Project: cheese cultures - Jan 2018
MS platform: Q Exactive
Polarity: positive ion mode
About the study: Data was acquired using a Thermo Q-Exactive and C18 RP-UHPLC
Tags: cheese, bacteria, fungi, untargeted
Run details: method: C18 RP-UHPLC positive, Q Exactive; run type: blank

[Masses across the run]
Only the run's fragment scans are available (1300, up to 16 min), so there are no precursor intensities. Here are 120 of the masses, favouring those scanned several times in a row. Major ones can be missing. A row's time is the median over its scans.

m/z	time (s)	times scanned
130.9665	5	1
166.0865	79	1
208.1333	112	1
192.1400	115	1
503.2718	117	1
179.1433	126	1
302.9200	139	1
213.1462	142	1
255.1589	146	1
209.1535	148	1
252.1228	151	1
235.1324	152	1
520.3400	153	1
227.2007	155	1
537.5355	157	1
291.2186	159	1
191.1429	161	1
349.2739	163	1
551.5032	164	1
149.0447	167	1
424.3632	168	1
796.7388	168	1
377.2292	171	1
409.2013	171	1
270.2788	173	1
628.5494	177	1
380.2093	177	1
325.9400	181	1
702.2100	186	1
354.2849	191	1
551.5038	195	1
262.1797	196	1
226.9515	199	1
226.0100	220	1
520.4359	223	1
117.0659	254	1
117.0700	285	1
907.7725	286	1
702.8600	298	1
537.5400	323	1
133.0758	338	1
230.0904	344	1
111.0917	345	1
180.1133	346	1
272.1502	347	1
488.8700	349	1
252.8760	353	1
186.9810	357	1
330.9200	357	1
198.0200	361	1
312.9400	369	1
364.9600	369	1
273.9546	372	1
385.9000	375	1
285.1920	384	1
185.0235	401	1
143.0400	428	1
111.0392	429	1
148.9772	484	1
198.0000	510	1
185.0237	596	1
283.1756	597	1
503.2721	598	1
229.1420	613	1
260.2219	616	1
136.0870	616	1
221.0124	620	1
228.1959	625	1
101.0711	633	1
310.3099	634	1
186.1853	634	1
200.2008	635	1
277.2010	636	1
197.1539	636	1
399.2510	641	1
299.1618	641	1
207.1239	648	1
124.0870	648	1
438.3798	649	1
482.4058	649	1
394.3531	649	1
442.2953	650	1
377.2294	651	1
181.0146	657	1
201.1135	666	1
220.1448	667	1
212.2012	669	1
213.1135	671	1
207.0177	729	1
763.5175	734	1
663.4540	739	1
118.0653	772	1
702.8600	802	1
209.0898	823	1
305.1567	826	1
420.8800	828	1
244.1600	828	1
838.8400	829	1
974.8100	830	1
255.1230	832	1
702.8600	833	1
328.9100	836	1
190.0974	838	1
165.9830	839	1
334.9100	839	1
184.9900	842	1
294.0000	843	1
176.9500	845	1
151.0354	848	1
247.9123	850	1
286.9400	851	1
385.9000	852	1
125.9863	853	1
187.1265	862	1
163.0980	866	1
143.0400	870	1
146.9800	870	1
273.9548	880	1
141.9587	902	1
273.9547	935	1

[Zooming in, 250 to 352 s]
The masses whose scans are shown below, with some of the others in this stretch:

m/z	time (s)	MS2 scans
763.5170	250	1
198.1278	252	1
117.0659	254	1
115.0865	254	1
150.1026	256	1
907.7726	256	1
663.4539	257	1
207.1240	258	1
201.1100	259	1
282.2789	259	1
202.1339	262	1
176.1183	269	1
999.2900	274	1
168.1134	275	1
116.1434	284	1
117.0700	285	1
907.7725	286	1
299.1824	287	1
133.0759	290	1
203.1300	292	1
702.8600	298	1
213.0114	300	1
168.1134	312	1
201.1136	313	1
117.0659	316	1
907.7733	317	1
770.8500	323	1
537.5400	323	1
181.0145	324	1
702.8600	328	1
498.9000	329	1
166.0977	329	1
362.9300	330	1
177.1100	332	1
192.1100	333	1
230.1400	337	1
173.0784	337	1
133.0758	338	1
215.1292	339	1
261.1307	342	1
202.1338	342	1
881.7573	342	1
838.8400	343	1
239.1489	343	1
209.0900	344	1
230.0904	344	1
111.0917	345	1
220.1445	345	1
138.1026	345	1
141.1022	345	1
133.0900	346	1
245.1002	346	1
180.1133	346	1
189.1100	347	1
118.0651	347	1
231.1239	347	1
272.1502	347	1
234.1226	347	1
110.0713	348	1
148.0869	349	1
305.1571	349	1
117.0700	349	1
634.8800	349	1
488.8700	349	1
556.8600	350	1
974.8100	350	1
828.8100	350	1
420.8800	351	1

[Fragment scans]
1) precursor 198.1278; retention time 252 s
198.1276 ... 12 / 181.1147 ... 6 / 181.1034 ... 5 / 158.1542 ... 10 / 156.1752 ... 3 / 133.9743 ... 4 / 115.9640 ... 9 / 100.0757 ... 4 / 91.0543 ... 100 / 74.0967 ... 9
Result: The ion is C14H16N+. (p = 1.00). Likely class: Benzene and substituted derivatives.
Peaks: 91.0543 C7H7+ loss of C7H9N; 198.1276 C14H16N+ (precursor)

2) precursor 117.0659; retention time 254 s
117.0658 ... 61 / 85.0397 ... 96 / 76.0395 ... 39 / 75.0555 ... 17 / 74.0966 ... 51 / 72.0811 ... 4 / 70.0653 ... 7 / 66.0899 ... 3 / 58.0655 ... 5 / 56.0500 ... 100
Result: The ion is C4H9N2O2+. (p = 1.00).
Peaks: 56.0500 C3H6N+ loss of CH3NO2; 58.0655 C3H8N+ loss of CHNO2; 75.0555 C2H7N2O+ loss of C2H2O; 76.0395 C2H6NO2+ loss of C2H3N; 85.0397 C3H5N2O+ loss of CH4O; 117.0658 C4H9N2O2+ (precursor)

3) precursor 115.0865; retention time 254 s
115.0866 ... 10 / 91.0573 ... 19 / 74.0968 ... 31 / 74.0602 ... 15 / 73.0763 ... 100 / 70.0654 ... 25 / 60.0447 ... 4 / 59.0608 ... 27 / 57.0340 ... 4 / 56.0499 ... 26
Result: Likely formula C5H10N2O ([M+H]+, ion C5H11N2O+). (p = 0.96).
Peaks: 56.0499 C3H6N+ loss of C2H5NO; 57.0340 C3H5O+ loss of C2H6N2; 59.0608 C2H7N2+ loss of C3H4O; 70.0654 C4H8N+ loss of CH3NO; 73.0763 C3H9N2+ loss of C2H2O; 74.0602 C3H8NO+ loss of C2H3N; 115.0866 C5H11N2O+ (precursor)

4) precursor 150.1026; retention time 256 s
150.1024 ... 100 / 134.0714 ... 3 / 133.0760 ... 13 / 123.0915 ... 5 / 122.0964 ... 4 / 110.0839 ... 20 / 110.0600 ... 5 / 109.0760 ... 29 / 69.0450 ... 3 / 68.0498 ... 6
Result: The ion is C8H12N3+. (p = 1.00).
Peaks: 68.0498 C4H6N+ loss of C4H6N2; 69.0450 C3H5N2+ loss of C5H7N; 109.0760 C6H9N2+ loss of C2H3N; 123.0915 C7H11N2+ loss of HCN; 133.0760 C8H9N2+ loss of NH3; 134.0714 C7H8N3+ loss of CH4; 150.1024 C8H12N3+ (precursor)

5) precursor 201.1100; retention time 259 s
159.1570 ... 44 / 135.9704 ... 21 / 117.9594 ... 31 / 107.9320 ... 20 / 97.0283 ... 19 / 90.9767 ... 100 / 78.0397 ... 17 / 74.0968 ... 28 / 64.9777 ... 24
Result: Formula: undetermined. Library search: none.

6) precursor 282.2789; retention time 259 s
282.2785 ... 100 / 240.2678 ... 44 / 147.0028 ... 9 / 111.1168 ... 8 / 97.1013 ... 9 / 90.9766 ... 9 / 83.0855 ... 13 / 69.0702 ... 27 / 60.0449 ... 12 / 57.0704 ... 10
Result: The ion is C18H36NO+. (p = 1.00).
Candidates, with the chance of each: CCCCCCC=CCCCCCCCCNC(C)=O as [M+H]+ (in silico) (13%); N-[(2S,3R)-3-hydroxyhexadecan-2-yl]acetamide, CCCCCCCCCCCCCC(O)C(C)NC(C)=O as [M+H-H2O]+ (8%); other (79%)
Peaks: 57.0704 C4H9+; 60.0449 C2H6NO+; 69.0702 C5H9+; 83.0855 C6H11+ loss of C12H25NO; 97.1013 C7H13+ loss of C11H23NO; 111.1168 C8H15+ loss of C10H21NO; 240.2678 C16H34N+ loss of C2H2O; 282.2785 C18H36NO+ (precursor)

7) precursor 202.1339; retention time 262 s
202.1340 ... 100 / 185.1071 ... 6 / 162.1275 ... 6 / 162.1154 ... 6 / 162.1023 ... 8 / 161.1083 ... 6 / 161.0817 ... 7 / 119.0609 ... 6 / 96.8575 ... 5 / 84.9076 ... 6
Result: Tentative composition C12H16N3+.

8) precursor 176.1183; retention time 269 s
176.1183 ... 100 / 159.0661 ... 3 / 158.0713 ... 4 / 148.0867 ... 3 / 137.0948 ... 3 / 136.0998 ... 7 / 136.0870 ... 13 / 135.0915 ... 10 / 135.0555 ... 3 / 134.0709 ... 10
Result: The ion is C10H14N3+. (p = 0.99).
Peaks: 134.0709 C7H8N3+ loss of C3H6; 135.0915 C8H11N2+ loss of C2H3N; 136.0870 C7H10N3+ loss of C3H4; 136.0998 C8H12N2+•; 148.0867 C8H10N3+ loss of C2H4; 176.1183 C10H14N3+ (precursor)

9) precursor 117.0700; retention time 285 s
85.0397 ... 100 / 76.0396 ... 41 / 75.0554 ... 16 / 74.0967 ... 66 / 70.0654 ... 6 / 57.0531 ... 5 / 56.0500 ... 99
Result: Formula: undetermined. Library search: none.

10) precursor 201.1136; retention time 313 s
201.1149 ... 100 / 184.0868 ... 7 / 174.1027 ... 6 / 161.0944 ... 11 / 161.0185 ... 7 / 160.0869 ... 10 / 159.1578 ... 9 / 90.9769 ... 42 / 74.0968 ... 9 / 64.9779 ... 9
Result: Tentative composition C11H13N4+. The call may need more than this one scan.

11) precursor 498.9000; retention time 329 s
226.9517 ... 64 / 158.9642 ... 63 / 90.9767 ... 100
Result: Reads as salt cluster ion. (p = 0.96)

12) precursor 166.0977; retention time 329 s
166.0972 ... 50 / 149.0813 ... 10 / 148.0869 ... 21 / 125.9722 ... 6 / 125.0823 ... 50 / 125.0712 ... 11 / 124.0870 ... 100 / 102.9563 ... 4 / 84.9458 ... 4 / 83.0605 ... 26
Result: Likely formula C8H11N3O ([M+H]+, ion C8H12N3O+). (p = 0.88).
Candidates for C8H11N3O [M+H]+, with the chance of each: N-(2,5-dimethylpyrimidin-4-yl)acetamide, CC(=O)Nc1nc(C)ncc1C (in silico) (9%); CC(=O)Nc1cnc(C)nc1C (in silico) (4%); CC(=O)Nc1nc(C)cnc1C (in silico) (4%); other (83%)
Peaks: 83.0605 C4H7N2+ loss of C4H5NO; 124.0870 C6H10N3+ loss of C2H2O; 125.0712 C6H9N2O+ loss of C2H3N; 148.0869 C8H10N3+ loss of H2O; 166.0972 C8H12N3O+ (precursor)

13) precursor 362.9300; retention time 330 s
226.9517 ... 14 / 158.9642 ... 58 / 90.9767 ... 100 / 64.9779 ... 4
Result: Reads as salt cluster ion. (p = 0.97)

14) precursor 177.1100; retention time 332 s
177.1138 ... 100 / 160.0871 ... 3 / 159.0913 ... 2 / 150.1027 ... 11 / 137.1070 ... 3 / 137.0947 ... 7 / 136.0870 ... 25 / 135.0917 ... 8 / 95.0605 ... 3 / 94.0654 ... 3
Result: Low-mass fragments fit 95.0605 C5H7N2+, 94.0654 C6H8N+. Formula: undetermined. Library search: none.

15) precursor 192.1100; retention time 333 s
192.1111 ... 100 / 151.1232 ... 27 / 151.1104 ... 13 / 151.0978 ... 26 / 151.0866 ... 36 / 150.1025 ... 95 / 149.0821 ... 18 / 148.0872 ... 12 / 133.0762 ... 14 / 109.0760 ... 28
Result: Low-mass fragments fit 151.0978 C7H11N4+, 150.1025 C8H12N3+, 149.0821 C7H9N4+, 109.0760 C6H9N2+. Formula: undetermined. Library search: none.

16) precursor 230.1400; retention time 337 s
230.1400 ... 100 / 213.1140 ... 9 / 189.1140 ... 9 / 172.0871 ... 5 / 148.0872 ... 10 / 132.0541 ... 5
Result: The ion is C12H16N5+. (p = 0.99).
Peaks: 148.0872 C8H10N3+ loss of C4H6N2; 172.0871 C10H10N3+ loss of C2H6N2; 189.1140 C10H13N4+ loss of C2H3N; 213.1140 C12H13N4+ loss of NH3; 230.1400 C12H16N5+ (precursor)

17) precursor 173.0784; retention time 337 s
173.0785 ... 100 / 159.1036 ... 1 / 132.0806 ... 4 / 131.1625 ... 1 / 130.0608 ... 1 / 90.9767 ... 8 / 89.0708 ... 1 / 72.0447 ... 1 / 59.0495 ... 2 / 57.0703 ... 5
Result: Tentative composition C6H14NaO4+.

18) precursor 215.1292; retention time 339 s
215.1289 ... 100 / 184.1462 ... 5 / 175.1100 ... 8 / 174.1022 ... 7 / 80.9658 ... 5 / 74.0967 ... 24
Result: Tentative composition C12H15N4+.

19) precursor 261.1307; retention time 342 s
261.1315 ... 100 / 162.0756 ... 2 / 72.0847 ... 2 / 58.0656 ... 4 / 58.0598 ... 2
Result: Tentative composition C10H22NaO6+. Another ion of the same compound would help confirm this.

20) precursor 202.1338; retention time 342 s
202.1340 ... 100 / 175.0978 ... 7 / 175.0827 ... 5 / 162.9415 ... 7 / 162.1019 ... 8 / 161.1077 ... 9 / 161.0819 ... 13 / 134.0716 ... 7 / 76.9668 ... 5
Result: Tentative composition C12H16N3+. This scan alone may not settle the call.

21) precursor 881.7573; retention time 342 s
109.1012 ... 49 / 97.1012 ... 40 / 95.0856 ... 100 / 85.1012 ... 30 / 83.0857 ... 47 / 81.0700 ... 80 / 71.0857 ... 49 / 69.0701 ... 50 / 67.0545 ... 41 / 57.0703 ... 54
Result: Likely formula C55H102O6 ([M+Na]+, ion C55H102NaO6+). (p = 0.89). Likely class: Glycerolipids.
Peaks: 57.0703 C4H9+; 67.0545 C5H7+; 69.0701 C5H9+; 71.0857 C5H11+; 81.0700 C6H9+; 83.0857 C6H11+; 85.1012 C6H13+; 95.0856 C7H11+; 97.1012 C7H13+; 109.1012 C8H13+

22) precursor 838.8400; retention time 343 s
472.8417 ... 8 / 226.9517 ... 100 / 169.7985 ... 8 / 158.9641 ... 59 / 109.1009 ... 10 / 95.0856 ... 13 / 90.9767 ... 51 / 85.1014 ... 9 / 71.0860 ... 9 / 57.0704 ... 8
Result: Low-mass fragments fit 109.1009 C8H13+, 95.0856 C7H11+, 85.1014 C6H13+, 71.0860 C5H11+, 57.0704 C4H9+. Formula: undetermined. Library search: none.

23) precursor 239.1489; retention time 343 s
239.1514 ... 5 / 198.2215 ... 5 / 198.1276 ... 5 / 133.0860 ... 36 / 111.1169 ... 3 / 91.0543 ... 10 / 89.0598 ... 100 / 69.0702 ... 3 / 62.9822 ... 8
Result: [M+H]+ of C10H22O6; best candidate, uncertain: pentaethylene glycol, OCCOCCOCCOCCOCCO. (p = 0.68).
Candidates for C10H22O6 [M+H]+, with the chance of each: pentaethylene glycol, OCCOCCOCCOCCOCCO (68%); other (32%)
Peaks: 89.0598 C4H9O2+ loss of C6H14O4; 91.0543 C7H7+; 133.0860 C6H13O3+ loss of C4H10O3; 239.1514 C10H23O6+ (precursor)

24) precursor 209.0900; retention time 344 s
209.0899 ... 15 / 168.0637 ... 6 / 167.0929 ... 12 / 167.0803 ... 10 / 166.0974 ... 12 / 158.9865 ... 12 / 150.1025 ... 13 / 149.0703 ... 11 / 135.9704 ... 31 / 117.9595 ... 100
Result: The ion is C8H14N2NaO3+. Another ion of the same compound would help confirm this. Some main peaks are unassigned, so the spectrum may be mixed.

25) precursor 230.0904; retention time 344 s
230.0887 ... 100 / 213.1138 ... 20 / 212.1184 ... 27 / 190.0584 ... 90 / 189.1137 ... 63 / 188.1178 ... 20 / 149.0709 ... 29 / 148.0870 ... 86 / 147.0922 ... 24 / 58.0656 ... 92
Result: Tentative composition C10H13N3NaO2+. Another ion of the same compound would help confirm this. (p = 0.74).
Peaks: 58.0656 C3H8N+ loss of C7H5N2NaO2; 147.0922 C9H11N2+ loss of CH2NNaO2; 148.0870 C8H10N3+ loss of C2H3NaO2; 149.0709 C8H9N2O+ loss of C2H4NNaO; 190.0584 C7H9N3NaO2+ loss of C3H4; 230.0887 C10H13N3NaO2+ (precursor)

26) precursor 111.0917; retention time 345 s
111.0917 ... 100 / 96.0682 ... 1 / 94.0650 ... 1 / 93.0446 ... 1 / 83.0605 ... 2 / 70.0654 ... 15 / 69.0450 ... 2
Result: The ion is C6H11N2+. (p = 1.00).
Peaks: 69.0450 C3H5N2+ loss of C3H6; 70.0654 C4H8N+ loss of C2H3N; 83.0605 C4H7N2+ loss of C2H4; 94.0650 C6H8N+ loss of NH3; 111.0917 C6H11N2+ (precursor)

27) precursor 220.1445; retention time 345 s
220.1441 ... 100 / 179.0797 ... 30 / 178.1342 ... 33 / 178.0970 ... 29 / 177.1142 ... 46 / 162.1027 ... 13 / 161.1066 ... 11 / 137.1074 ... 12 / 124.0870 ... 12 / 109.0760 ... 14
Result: Likely formula C12H17N3O ([M+H]+, ion C12H18N3O+). This scan alone may not settle the call. (p = 0.76).
Peaks: 109.0760 C6H9N2+ loss of C6H9NO; 124.0870 C6H10N3+ loss of C6H8O; 137.1074 C8H13N2+ loss of C4H5NO; 161.1066 C10H13N2+ loss of C2H5NO; 162.1027 C9H12N3+ loss of C3H6O; 178.0970 C9H12N3O+ loss of C3H6; 178.1342 C10H16N3+ loss of C2H2O; 220.1441 C12H18N3O+ (precursor)

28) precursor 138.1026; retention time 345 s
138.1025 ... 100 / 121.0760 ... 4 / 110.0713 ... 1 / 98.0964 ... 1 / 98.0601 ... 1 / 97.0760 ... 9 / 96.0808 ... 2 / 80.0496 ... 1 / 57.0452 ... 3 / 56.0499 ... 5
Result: The ion is C7H12N3+. (p = 1.00).
Peaks: 56.0499 C3H6N+ loss of C4H6N2; 57.0452 C2H5N2+ loss of C5H7N; 80.0496 C5H6N+ loss of C2H6N2; 96.0808 C6H10N+ loss of CH2N2; 97.0760 C5H9N2+ loss of C2H3N; 98.0964 C6H12N+ loss of CN2; 110.0713 C5H8N3+ loss of C2H4; 121.0760 C7H9N2+ loss of NH3; 138.1025 C7H12N3+ (precursor)

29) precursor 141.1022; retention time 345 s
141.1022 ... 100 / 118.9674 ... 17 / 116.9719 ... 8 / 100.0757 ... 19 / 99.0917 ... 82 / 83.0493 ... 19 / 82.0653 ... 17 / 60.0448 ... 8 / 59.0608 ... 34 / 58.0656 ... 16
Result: The ion is C7H13N2O+. (p = 1.00).
Peaks: 58.0656 C3H8N+ loss of C4H5NO; 59.0608 C2H7N2+ loss of C5H6O; 60.0448 C2H6NO+ loss of C5H7N; 82.0653 C5H8N+ loss of C2H5NO; 83.0493 C5H7O+ loss of C2H6N2; 99.0917 C5H11N2+ loss of C2H2O; 100.0757 C5H10NO+ loss of C2H3N; 141.1022 C7H13N2O+ (precursor)

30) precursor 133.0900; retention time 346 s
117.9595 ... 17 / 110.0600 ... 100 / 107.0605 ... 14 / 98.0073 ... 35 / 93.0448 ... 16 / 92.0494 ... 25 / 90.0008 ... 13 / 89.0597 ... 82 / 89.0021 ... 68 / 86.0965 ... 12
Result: Low-mass fragments fit 92.0494 C6H6N+. Formula: undetermined. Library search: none.

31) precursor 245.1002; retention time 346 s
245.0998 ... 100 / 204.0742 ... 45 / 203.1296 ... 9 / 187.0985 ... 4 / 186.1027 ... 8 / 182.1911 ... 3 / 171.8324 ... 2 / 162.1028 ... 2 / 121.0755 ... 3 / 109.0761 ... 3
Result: Low-mass fragments fit 121.0755 C7H9N2+, 109.0761 C6H9N2+. Formula: undetermined. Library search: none.

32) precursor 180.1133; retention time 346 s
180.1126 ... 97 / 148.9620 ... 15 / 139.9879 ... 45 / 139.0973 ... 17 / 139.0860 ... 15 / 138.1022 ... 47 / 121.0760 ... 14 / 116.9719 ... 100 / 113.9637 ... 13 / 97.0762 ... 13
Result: Likely formula C9H13N3O ([M+H]+, ion C9H14N3O+).

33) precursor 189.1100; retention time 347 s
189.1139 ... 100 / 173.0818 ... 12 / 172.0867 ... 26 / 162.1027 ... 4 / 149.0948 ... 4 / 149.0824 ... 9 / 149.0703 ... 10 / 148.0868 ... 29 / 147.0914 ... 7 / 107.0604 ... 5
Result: Low-mass fragments fit 107.0604 C6H7N2+. Formula: undetermined. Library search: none.

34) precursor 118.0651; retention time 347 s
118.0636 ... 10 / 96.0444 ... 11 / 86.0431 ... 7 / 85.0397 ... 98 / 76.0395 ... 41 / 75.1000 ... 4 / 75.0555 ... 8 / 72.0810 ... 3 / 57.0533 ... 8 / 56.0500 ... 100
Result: Tentative composition C8H8N+.

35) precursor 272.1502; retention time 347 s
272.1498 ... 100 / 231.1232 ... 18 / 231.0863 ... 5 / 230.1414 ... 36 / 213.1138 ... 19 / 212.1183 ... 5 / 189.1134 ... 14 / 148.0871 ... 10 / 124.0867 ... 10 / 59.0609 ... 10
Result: The ion is C14H18N5O+. Another ion of the same compound would help confirm this. (p = 0.97).
Peaks: 59.0609 C2H7N2+; 124.0867 C6H10N3+ loss of C8H8N2O; 148.0871 C8H10N3+ loss of C6H8N2O; 189.1134 C10H13N4+ loss of C4H5NO; 212.1183 C13H14N3+ loss of CH4N2O; 213.1138 C12H13N4+ loss of C2H5NO; 231.1232 C12H15N4O+ loss of C2H3N; 272.1498 C14H18N5O+ (precursor)

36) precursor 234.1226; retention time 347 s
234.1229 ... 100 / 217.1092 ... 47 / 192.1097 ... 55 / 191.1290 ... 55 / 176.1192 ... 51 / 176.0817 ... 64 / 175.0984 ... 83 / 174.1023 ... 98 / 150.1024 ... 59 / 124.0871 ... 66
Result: Likely formula C12H15N3O2 ([M+H]+, ion C12H16N3O2+). (p = 0.72).
Peaks: 124.0871 C6H10N3+ loss of C6H6O2; 150.1024 C8H12N3+ loss of C4H4O2; 174.1023 C10H12N3+ loss of C2H4O2; 175.0984 C11H13NO+•; 176.0817 C9H10N3O+ loss of C3H6O; 176.1192 C10H14N3+ loss of C2H2O2; 234.1229 C12H16N3O2+ (precursor)

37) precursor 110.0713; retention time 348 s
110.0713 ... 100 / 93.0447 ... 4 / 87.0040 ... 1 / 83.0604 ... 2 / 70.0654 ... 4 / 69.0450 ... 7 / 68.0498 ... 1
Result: The ion is C5H8N3+. (p = 1.00).
Peaks: 68.0498 C4H6N+ loss of CH2N2; 69.0450 C3H5N2+ loss of C2H3N; 70.0654 C4H8N+ loss of CN2; 83.0604 C4H7N2+ loss of HCN; 93.0447 C5H5N2+ loss of NH3; 110.0713 C5H8N3+ (precursor)

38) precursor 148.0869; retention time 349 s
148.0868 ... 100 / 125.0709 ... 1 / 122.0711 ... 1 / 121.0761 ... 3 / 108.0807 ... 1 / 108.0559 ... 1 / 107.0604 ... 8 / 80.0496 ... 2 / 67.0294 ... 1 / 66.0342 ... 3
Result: The ion is C8H10N3+. (p = 1.00).
Peaks: 66.0342 C4H4N+ loss of C4H6N2; 67.0294 C3H3N2+ loss of C5H7N; 80.0496 C5H6N+ loss of C3H4N2; 107.0604 C6H7N2+ loss of C2H3N; 108.0559 C5H6N3+ loss of C3H4; 108.0807 C7H10N+ loss of CN2; 121.0761 C7H9N2+ loss of HCN; 122.0711 C6H8N3+ loss of C2H2; 148.0868 C8H10N3+ (precursor)

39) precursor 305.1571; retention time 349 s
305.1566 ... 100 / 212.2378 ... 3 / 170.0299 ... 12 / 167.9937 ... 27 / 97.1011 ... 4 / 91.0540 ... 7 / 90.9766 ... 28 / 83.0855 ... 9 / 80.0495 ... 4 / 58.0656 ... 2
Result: Low-mass fragments fit 97.1011 C7H13+, 91.0540 C7H7+, 83.0855 C6H11+, 80.0495 C5H6N+, 58.0656 C3H8N+. Often a marker: 91.0540 (benzyl or tropylium); isomers are possible. Formula: undetermined. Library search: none.

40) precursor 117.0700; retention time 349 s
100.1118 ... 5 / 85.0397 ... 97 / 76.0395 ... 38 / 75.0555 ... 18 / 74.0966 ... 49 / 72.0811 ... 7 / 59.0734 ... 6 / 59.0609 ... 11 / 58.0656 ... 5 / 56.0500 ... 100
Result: Formula: undetermined. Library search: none.

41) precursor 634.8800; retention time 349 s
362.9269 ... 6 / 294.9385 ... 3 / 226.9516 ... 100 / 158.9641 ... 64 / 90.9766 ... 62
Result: Reads as salt cluster ion. (p = 0.80)

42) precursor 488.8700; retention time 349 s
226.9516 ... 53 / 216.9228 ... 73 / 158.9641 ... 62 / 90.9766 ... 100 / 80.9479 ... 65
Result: Reads as inorganic or metal-containing ion. (p = 0.80)

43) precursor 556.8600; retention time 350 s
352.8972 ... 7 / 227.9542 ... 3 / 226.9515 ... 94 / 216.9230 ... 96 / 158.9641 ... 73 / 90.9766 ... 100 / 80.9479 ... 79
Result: Reads as inorganic or metal-containing ion. (p = 0.80)

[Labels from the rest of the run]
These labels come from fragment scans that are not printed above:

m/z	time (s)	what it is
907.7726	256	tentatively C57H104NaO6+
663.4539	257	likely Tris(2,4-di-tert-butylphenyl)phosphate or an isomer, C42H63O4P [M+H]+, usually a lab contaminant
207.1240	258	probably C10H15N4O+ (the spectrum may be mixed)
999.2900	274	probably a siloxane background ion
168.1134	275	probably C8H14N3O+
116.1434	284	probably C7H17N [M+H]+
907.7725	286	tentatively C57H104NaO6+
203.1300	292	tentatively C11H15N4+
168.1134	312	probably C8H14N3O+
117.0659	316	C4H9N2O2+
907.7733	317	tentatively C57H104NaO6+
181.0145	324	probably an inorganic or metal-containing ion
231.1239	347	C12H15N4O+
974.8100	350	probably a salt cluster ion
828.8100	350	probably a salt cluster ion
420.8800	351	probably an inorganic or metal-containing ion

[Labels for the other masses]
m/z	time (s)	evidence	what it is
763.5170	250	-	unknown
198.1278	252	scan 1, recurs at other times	C14H16N+ (perhaps background, or a peak's tail)
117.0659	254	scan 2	C4H9N2O2+
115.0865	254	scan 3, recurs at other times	probably C5H10N2O [M+H]+ (perhaps background, or a peak's tail)
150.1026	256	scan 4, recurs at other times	C8H12N3+ (perhaps background, or a peak's tail)
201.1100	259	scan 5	unknown
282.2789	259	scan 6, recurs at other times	C18H36NO+ (perhaps background, or a peak's tail)
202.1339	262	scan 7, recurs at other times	tentatively C12H16N3+ (perhaps background, or a peak's tail)
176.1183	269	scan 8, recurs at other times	C10H14N3+ (perhaps background, or a peak's tail)
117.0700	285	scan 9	unknown
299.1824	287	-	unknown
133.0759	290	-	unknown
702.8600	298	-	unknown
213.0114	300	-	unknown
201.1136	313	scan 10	tentatively C11H13N4+
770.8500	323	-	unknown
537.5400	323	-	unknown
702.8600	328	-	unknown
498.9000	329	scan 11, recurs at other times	probably a salt cluster ion (perhaps background, or a peak's tail)
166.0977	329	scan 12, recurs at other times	probably C8H11N3O [M+H]+ (perhaps background, or a peak's tail)
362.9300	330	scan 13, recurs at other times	probably a salt cluster ion (perhaps background, or a peak's tail)
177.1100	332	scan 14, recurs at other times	unknown (perhaps background, or a peak's tail)
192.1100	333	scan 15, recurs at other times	unknown (perhaps background, or a peak's tail)
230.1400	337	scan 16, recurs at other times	C12H16N5+ (perhaps background, or a peak's tail)
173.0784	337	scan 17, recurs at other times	tentatively C6H14NaO4+ (perhaps background, or a peak's tail)
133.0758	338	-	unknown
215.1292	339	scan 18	tentatively C12H15N4+
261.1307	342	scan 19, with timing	probably [M+Na]+ of the molecule that gives 239.1489 (tentatively pentaethylene glycol), usually a lab contaminant
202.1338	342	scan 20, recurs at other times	tentatively C12H16N3+ (perhaps background, or a peak's tail)
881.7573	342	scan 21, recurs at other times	probably C55H102O6 [M+Na]+ (perhaps background, or a peak's tail)
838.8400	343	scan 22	unknown
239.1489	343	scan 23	tentatively pentaethylene glycol, C10H22O6 [M+H]+, usually a lab contaminant
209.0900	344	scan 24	probably C8H14N2NaO3+ (the spectrum may be mixed)
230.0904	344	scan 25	tentatively C10H13N3NaO2+
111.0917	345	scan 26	C6H11N2+
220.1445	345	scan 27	probably C12H17N3O [M+H]+
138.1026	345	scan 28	C7H12N3+
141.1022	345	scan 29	C7H13N2O+
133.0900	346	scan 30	unknown
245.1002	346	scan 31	unknown
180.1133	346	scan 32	probably C9H13N3O [M+H]+
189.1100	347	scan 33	unknown
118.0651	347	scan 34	tentatively C8H8N+
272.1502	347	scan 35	probably C14H18N5O+
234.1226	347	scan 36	probably C12H15N3O2 [M+H]+
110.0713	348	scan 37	C5H8N3+
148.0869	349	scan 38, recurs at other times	C8H10N3+ (perhaps background, or a peak's tail)
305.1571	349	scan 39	unknown
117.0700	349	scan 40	unknown
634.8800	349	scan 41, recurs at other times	probably a salt cluster ion (perhaps background, or a peak's tail)
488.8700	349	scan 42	probably an inorganic or metal-containing ion
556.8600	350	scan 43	probably an inorganic or metal-containing ion

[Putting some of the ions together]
- At 343 s, 2 masses probably come from one molecule, tentatively pentaethylene glycol (C10H22O6), usually a lab contaminant: 239.1489 [M+H]+ and 261.1307 [M+Na]+.